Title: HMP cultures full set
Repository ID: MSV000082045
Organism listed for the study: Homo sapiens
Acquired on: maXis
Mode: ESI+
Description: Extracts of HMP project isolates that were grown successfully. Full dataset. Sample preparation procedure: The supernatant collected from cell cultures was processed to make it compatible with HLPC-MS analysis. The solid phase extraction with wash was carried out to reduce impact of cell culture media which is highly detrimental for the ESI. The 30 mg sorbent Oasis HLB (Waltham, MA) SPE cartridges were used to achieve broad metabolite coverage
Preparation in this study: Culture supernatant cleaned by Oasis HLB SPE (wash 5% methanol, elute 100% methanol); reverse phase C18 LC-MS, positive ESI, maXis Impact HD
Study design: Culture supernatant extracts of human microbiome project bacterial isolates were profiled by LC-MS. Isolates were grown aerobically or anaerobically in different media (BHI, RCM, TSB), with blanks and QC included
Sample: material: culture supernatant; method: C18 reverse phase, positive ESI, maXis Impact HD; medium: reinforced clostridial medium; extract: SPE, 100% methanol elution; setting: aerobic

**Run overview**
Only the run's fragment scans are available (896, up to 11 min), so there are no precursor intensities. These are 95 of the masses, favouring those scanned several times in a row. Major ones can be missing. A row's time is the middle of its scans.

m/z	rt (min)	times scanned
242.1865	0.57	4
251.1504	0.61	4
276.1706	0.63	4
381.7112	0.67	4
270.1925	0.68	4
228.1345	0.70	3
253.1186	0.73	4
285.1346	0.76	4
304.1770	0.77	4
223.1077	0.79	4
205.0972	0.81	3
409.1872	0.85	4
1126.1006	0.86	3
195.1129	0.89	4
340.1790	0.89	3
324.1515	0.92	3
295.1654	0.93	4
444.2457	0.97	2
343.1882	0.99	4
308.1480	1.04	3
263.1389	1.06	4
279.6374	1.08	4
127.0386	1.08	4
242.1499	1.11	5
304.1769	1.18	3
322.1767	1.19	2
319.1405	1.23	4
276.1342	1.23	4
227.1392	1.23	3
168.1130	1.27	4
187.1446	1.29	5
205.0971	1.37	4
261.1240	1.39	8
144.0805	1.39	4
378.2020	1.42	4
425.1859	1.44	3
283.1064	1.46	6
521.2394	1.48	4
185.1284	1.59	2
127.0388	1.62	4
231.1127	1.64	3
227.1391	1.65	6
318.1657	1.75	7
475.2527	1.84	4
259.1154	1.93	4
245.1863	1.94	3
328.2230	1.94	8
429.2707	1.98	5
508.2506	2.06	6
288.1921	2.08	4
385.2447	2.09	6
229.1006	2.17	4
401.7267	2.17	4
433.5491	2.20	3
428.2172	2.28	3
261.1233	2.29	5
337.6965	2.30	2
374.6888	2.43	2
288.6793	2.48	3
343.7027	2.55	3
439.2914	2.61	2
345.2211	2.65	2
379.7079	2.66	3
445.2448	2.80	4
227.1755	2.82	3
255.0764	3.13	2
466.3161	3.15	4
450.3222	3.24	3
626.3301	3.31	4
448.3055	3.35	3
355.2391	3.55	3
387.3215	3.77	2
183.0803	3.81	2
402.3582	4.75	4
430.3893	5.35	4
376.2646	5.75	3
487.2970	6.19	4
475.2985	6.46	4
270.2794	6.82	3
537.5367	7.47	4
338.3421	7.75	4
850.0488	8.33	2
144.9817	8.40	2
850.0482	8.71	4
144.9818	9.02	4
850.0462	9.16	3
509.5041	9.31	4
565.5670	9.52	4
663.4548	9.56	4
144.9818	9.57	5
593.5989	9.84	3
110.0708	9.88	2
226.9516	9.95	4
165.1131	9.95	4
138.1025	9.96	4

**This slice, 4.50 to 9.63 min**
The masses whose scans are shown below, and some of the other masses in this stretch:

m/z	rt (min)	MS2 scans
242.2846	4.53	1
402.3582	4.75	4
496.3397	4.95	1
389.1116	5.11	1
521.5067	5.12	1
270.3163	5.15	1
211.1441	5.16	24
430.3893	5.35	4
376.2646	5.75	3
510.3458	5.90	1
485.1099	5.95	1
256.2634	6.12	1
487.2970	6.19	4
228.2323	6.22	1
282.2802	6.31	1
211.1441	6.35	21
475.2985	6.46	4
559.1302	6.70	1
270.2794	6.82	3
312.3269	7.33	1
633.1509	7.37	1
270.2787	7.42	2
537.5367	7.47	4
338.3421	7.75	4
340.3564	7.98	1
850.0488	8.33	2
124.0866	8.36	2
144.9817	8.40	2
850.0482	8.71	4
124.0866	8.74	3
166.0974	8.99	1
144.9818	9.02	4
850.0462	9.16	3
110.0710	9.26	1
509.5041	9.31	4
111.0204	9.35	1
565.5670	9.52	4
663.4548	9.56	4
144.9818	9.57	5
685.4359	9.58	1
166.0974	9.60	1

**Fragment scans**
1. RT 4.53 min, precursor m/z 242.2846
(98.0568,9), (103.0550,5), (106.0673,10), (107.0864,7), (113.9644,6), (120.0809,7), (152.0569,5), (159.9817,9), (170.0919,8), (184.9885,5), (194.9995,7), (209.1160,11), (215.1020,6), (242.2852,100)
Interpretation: Ion formula probably C16H36N+.

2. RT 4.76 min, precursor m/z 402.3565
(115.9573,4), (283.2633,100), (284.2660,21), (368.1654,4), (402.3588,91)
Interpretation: Ion formula probably C23H48NO4+.
Annotated peaks:
402.3588 C23H48NO4+ (precursor)
283.2633 C18H35O2+

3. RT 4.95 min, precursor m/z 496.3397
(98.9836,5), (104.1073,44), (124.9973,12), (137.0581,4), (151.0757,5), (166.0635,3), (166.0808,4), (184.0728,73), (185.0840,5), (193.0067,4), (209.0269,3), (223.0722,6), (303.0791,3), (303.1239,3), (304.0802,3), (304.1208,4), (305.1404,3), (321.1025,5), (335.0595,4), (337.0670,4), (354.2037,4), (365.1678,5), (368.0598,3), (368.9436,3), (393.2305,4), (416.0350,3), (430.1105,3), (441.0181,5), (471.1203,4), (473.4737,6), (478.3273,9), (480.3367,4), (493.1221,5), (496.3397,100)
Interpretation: [M+H]+ of LPC 16:0, C24H50NO7P (rule-based lipid annotation).
Annotated peaks:
496.3397 C24H51NO7P+ (precursor)
478.3273 C24H49NO6P+ (loss of H2O)
354.2037 C15H33NO6P+
223.0722 C8H16O5P+
184.0728 C5H15NO4P+
151.0757 C9H11O2+
137.0581 C8H9O2+
104.1073 C5H14NO+
98.9836 H4O4P+

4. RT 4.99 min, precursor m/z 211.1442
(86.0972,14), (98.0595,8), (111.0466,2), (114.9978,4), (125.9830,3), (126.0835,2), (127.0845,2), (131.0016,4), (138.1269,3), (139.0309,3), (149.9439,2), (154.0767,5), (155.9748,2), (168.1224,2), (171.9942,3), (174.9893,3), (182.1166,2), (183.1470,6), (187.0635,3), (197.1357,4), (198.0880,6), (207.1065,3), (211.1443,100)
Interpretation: Tentatively Cyclo(proline-leucine), CC(C)CC1NC(=O)C2CCCN2C1=O or a related isomer (C11H18N2O2, [M+H]+).

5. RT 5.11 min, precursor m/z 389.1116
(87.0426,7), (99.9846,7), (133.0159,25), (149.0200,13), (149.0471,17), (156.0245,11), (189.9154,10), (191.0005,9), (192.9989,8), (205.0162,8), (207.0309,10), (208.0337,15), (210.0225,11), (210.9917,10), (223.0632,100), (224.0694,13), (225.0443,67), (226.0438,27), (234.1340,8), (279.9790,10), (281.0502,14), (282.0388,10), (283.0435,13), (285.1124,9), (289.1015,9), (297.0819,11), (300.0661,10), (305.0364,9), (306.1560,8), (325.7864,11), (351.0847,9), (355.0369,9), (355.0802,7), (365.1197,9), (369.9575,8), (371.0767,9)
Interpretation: Reads as siloxane background ion.

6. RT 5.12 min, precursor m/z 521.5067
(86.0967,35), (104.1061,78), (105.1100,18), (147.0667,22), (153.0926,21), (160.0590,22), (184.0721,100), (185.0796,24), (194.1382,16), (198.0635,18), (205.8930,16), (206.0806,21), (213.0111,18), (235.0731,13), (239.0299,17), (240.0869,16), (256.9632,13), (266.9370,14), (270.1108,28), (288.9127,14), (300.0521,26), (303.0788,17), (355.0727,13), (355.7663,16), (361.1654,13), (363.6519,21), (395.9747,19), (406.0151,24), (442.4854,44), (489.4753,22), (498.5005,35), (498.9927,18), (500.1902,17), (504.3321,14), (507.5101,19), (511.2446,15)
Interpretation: Low-mass fragments fit 104.1061 C5H14NO+, 86.0967 C5H12N+.

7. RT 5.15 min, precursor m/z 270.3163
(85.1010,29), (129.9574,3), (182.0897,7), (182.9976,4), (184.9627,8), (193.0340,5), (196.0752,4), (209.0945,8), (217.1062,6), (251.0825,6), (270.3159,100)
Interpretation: Composition C18H40N+; not identified further.

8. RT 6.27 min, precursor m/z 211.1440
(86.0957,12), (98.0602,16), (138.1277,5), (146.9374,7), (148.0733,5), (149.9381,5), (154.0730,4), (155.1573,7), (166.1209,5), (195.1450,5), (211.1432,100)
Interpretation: Ion C11H19N2O2+, likely [M+H]+ of C11H18N2O2; structure open. Class: Carboxylic acids and derivatives.
Annotated peaks:
211.1432 C11H19N2O2+ (precursor)
166.1209 C10H16NO+ (loss of CH3NO)
154.0730 C7H10N2O2+•
138.1277 C9H16N+ (loss of C2H3NO2)
98.0602 C5H8NO+
86.0957 C5H12N+
Structure candidates for C11H18N2O2 [M+H]+, most likely first:
Cyclo(proline-leucine), CC(C)CC1NC(=O)C2CCCN2C1=O 34%
none of these 66%

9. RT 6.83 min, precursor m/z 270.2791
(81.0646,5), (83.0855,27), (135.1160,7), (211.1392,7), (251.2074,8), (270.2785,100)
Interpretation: Composition C17H36NO+; not identified further.
Annotated peaks:
270.2785 C17H36NO+ (precursor)
135.1160 C10H15+
83.0855 C6H11+

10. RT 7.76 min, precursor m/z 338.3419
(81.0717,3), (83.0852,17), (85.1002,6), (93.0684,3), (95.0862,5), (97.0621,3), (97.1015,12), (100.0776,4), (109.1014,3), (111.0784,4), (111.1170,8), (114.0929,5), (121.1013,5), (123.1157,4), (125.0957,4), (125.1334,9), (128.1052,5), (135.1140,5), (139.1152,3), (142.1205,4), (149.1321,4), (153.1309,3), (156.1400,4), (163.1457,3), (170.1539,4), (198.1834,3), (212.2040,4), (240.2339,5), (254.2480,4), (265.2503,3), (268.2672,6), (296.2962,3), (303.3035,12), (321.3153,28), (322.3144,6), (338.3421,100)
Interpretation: Ion C22H44NO+, likely [M+H]+ of C22H43NO; structure open. Class: Fatty Acyls.
Annotated peaks:
338.3421 C22H44NO+ (precursor)
321.3153 C22H41O+ (loss of NH3)
303.3035 C22H39+ (loss of H2O + NH3)
296.2962 C19H38NO+ (loss of C3H6)
265.2503 C18H33O+ (loss of C4H11N)
254.2480 C16H32NO+ (loss of C6H12)
198.1834 C12H24NO+
170.1539 C10H20NO+
149.1321 C11H17+
125.0957 C8H13O+
123.1157 C9H15+
121.1013 C9H13+
111.1170 C8H15+
109.1014 C8H13+
97.1015 C7H13+
95.0862 C7H11+
93.0684 C7H9+
85.1002 C6H13+
83.0852 C6H11+

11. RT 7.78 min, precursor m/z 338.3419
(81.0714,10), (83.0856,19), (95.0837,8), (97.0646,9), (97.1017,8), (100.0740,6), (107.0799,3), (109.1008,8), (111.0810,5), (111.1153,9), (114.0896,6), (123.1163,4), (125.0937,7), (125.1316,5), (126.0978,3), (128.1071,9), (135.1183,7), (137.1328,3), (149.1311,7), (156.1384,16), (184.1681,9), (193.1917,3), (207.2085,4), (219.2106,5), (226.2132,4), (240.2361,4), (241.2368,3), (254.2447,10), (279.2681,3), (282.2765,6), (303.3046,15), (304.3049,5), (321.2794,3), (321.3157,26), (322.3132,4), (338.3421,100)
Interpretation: Ion C22H44NO+, likely [M+H]+ of C22H43NO; structure open. Class: Fatty Acyls.
Annotated peaks:
338.3421 C22H44NO+ (precursor)
321.3157 C22H41O+ (loss of NH3)
303.3046 C22H39+ (loss of H2O + NH3)
282.2765 C18H36NO+ (loss of C4H8)
279.2681 C19H35O+ (loss of C3H9N)
207.2085 C15H27+
184.1681 C11H22NO+
156.1384 C9H18NO+
149.1311 C11H17+
137.1328 C10H17+
128.1071 C7H14NO+
125.1316 C9H17+
123.1163 C9H15+
111.1153 C8H15+
111.0810 C7H11O+
109.1008 C8H13+
97.1017 C7H13+
97.0646 C6H9O+
83.0856 C6H11+

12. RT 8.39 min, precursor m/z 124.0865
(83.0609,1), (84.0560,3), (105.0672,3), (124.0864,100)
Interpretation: Composition C6H10N3+; not identified further.
Annotated peaks:
124.0864 C6H10N3+ (precursor)
84.0560 C3H6N3+ (loss of C3H4)
83.0609 C4H7N2+ (loss of C2H3N)

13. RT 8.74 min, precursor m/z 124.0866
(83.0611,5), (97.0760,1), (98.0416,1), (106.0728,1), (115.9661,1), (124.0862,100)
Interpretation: Composition C6H10N3+; not identified further.
Annotated peaks:
124.0862 C6H10N3+ (precursor)
97.0760 C5H9N2+ (loss of HCN)
83.0611 C4H7N2+ (loss of C2H3N)

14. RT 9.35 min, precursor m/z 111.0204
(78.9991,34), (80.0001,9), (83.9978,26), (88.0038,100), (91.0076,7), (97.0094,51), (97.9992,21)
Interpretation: Composition C2H8O3P+; not identified further. A better scan would help confirm this.

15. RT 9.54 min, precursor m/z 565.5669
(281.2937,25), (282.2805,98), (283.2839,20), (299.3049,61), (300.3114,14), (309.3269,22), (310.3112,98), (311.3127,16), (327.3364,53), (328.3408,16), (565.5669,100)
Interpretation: [M+H]+ of C36H72N2O2; probably N-[2-(hexadecanoylamino)ethyl]octadecanamide, CCCCCCCCCCCCCCCCCC(=O)NCCNC(=O)CCCCCCCCCCCCCCC or a near isomer. Class: Fatty Acyls.
Annotated peaks:
565.5669 C36H73N2O2+ (precursor)
327.3364 C20H43N2O+
310.3112 C20H40NO+
309.3269 C20H41N2+
299.3049 C18H39N2O+
282.2805 C18H36NO+
281.2937 C18H37N2+

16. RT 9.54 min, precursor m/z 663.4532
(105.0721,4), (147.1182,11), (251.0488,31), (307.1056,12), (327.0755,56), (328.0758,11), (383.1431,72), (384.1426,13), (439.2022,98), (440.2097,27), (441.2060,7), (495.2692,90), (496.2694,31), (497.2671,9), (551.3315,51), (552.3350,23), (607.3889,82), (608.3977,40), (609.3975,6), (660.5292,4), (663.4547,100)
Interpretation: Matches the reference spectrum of Tris(2,4-di-tert-butylphenyl)phosphate. Formula C42H63O4P, ion [M+H]+, structure CC(C)(C)c1cc(C(C)(C)C)ccc1OP(=O)(Oc1ccc(C(C)(C)C)cc1C(C)(C)C)Oc1ccc(C(C)(C)C)cc1C(C)(C)C. Compound class: Organic acids and derivatives / Organic phosphoric acids and derivatives.
Annotated peaks:
663.4547 C42H64O4P+ (precursor)
608.3977 C38H57O4P+•
607.3889 C38H56O4P+ (loss of C4H8)
496.2694 C30H41O4P+•
440.2097 C26H33O4P+•
439.2022 C26H32O4P+
327.0755 C18H16O4P+

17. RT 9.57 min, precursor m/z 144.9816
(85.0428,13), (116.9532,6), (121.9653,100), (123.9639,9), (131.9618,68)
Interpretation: Reads as inorganic or metal-containing ion.

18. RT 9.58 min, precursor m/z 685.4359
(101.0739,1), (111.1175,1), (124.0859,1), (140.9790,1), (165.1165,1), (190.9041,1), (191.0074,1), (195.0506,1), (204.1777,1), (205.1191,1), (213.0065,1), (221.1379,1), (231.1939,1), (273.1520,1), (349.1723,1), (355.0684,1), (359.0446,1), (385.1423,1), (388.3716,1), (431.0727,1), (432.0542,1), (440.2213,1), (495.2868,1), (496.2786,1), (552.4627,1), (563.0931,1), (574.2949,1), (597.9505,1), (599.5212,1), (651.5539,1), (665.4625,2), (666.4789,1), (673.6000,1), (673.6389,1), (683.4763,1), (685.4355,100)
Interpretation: Comes out with scan 16, and together they fit one molecule, C42H63O4P, as [M+H]+ there and [M+Na]+ here. So this ion is probably C42H63NaO4P+.

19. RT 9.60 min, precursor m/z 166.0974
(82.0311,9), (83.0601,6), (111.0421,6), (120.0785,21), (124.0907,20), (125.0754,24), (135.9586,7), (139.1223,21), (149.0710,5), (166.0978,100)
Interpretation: Ion formula probably C8H12N3O+. A better scan would help confirm this.

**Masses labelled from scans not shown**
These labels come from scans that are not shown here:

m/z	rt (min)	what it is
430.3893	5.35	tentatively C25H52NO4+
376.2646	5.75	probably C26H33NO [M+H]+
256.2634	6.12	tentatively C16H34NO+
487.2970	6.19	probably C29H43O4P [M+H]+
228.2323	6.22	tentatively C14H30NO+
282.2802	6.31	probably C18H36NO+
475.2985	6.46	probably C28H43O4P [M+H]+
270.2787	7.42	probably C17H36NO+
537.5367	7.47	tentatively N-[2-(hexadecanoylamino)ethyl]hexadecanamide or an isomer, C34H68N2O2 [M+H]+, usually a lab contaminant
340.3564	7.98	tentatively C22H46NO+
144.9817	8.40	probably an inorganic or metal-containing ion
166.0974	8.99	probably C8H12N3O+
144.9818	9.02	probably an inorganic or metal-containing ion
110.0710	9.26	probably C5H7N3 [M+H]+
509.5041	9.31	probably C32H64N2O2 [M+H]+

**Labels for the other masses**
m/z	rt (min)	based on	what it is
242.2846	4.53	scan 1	tentatively C16H36N+
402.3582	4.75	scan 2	tentatively C23H48NO4+
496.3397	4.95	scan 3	LPC 16:0, C24H50NO7P [M+H]+
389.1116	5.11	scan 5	probably a siloxane background ion
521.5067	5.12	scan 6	unknown
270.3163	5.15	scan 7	probably C18H40N+
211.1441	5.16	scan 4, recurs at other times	tentatively Cyclo(proline-leucine) or an isomer, C11H18N2O2 [M+H]+ (perhaps background, or a peak's tail)
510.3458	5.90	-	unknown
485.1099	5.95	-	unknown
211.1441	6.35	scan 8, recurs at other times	probably C11H18N2O2 [M+H]+ (perhaps background, or a peak's tail)
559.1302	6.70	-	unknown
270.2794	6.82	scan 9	C17H36NO+
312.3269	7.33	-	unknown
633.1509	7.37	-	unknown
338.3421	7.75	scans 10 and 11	probably C22H43NO [M+H]+
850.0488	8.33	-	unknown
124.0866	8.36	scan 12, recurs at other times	C6H10N3+ (perhaps background, or a peak's tail)
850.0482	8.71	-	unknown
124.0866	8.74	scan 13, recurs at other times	C6H10N3+ (perhaps background, or a peak's tail)
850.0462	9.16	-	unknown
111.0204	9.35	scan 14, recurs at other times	probably C2H8O3P+ (perhaps background, or a peak's tail)
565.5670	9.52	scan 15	likely N-[2-(hexadecanoylamino)ethyl]octadecanamide or an isomer, C36H72N2O2 [M+H]+, usually a lab contaminant
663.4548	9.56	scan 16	putatively Tris(2,4-di-tert-butylphenyl)phosphate, C42H63O4P [M+H]+, usually a lab contaminant
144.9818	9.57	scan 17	probably an inorganic or metal-containing ion
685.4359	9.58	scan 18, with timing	probably [M+Na]+ of the molecule that gives 663.4548 (putatively Tris(2,4-di-tert-butylphenyl)phosphate), usually a lab contaminant
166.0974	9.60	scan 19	tentatively C8H12N3O+

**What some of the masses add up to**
- At 9.56 min, 2 masses probably come from one molecule, putatively Tris(2,4-di-tert-butylphenyl)phosphate (C42H63O4P), usually a lab contaminant: 663.4548 [M+H]+ and 685.4359 [M+Na]+.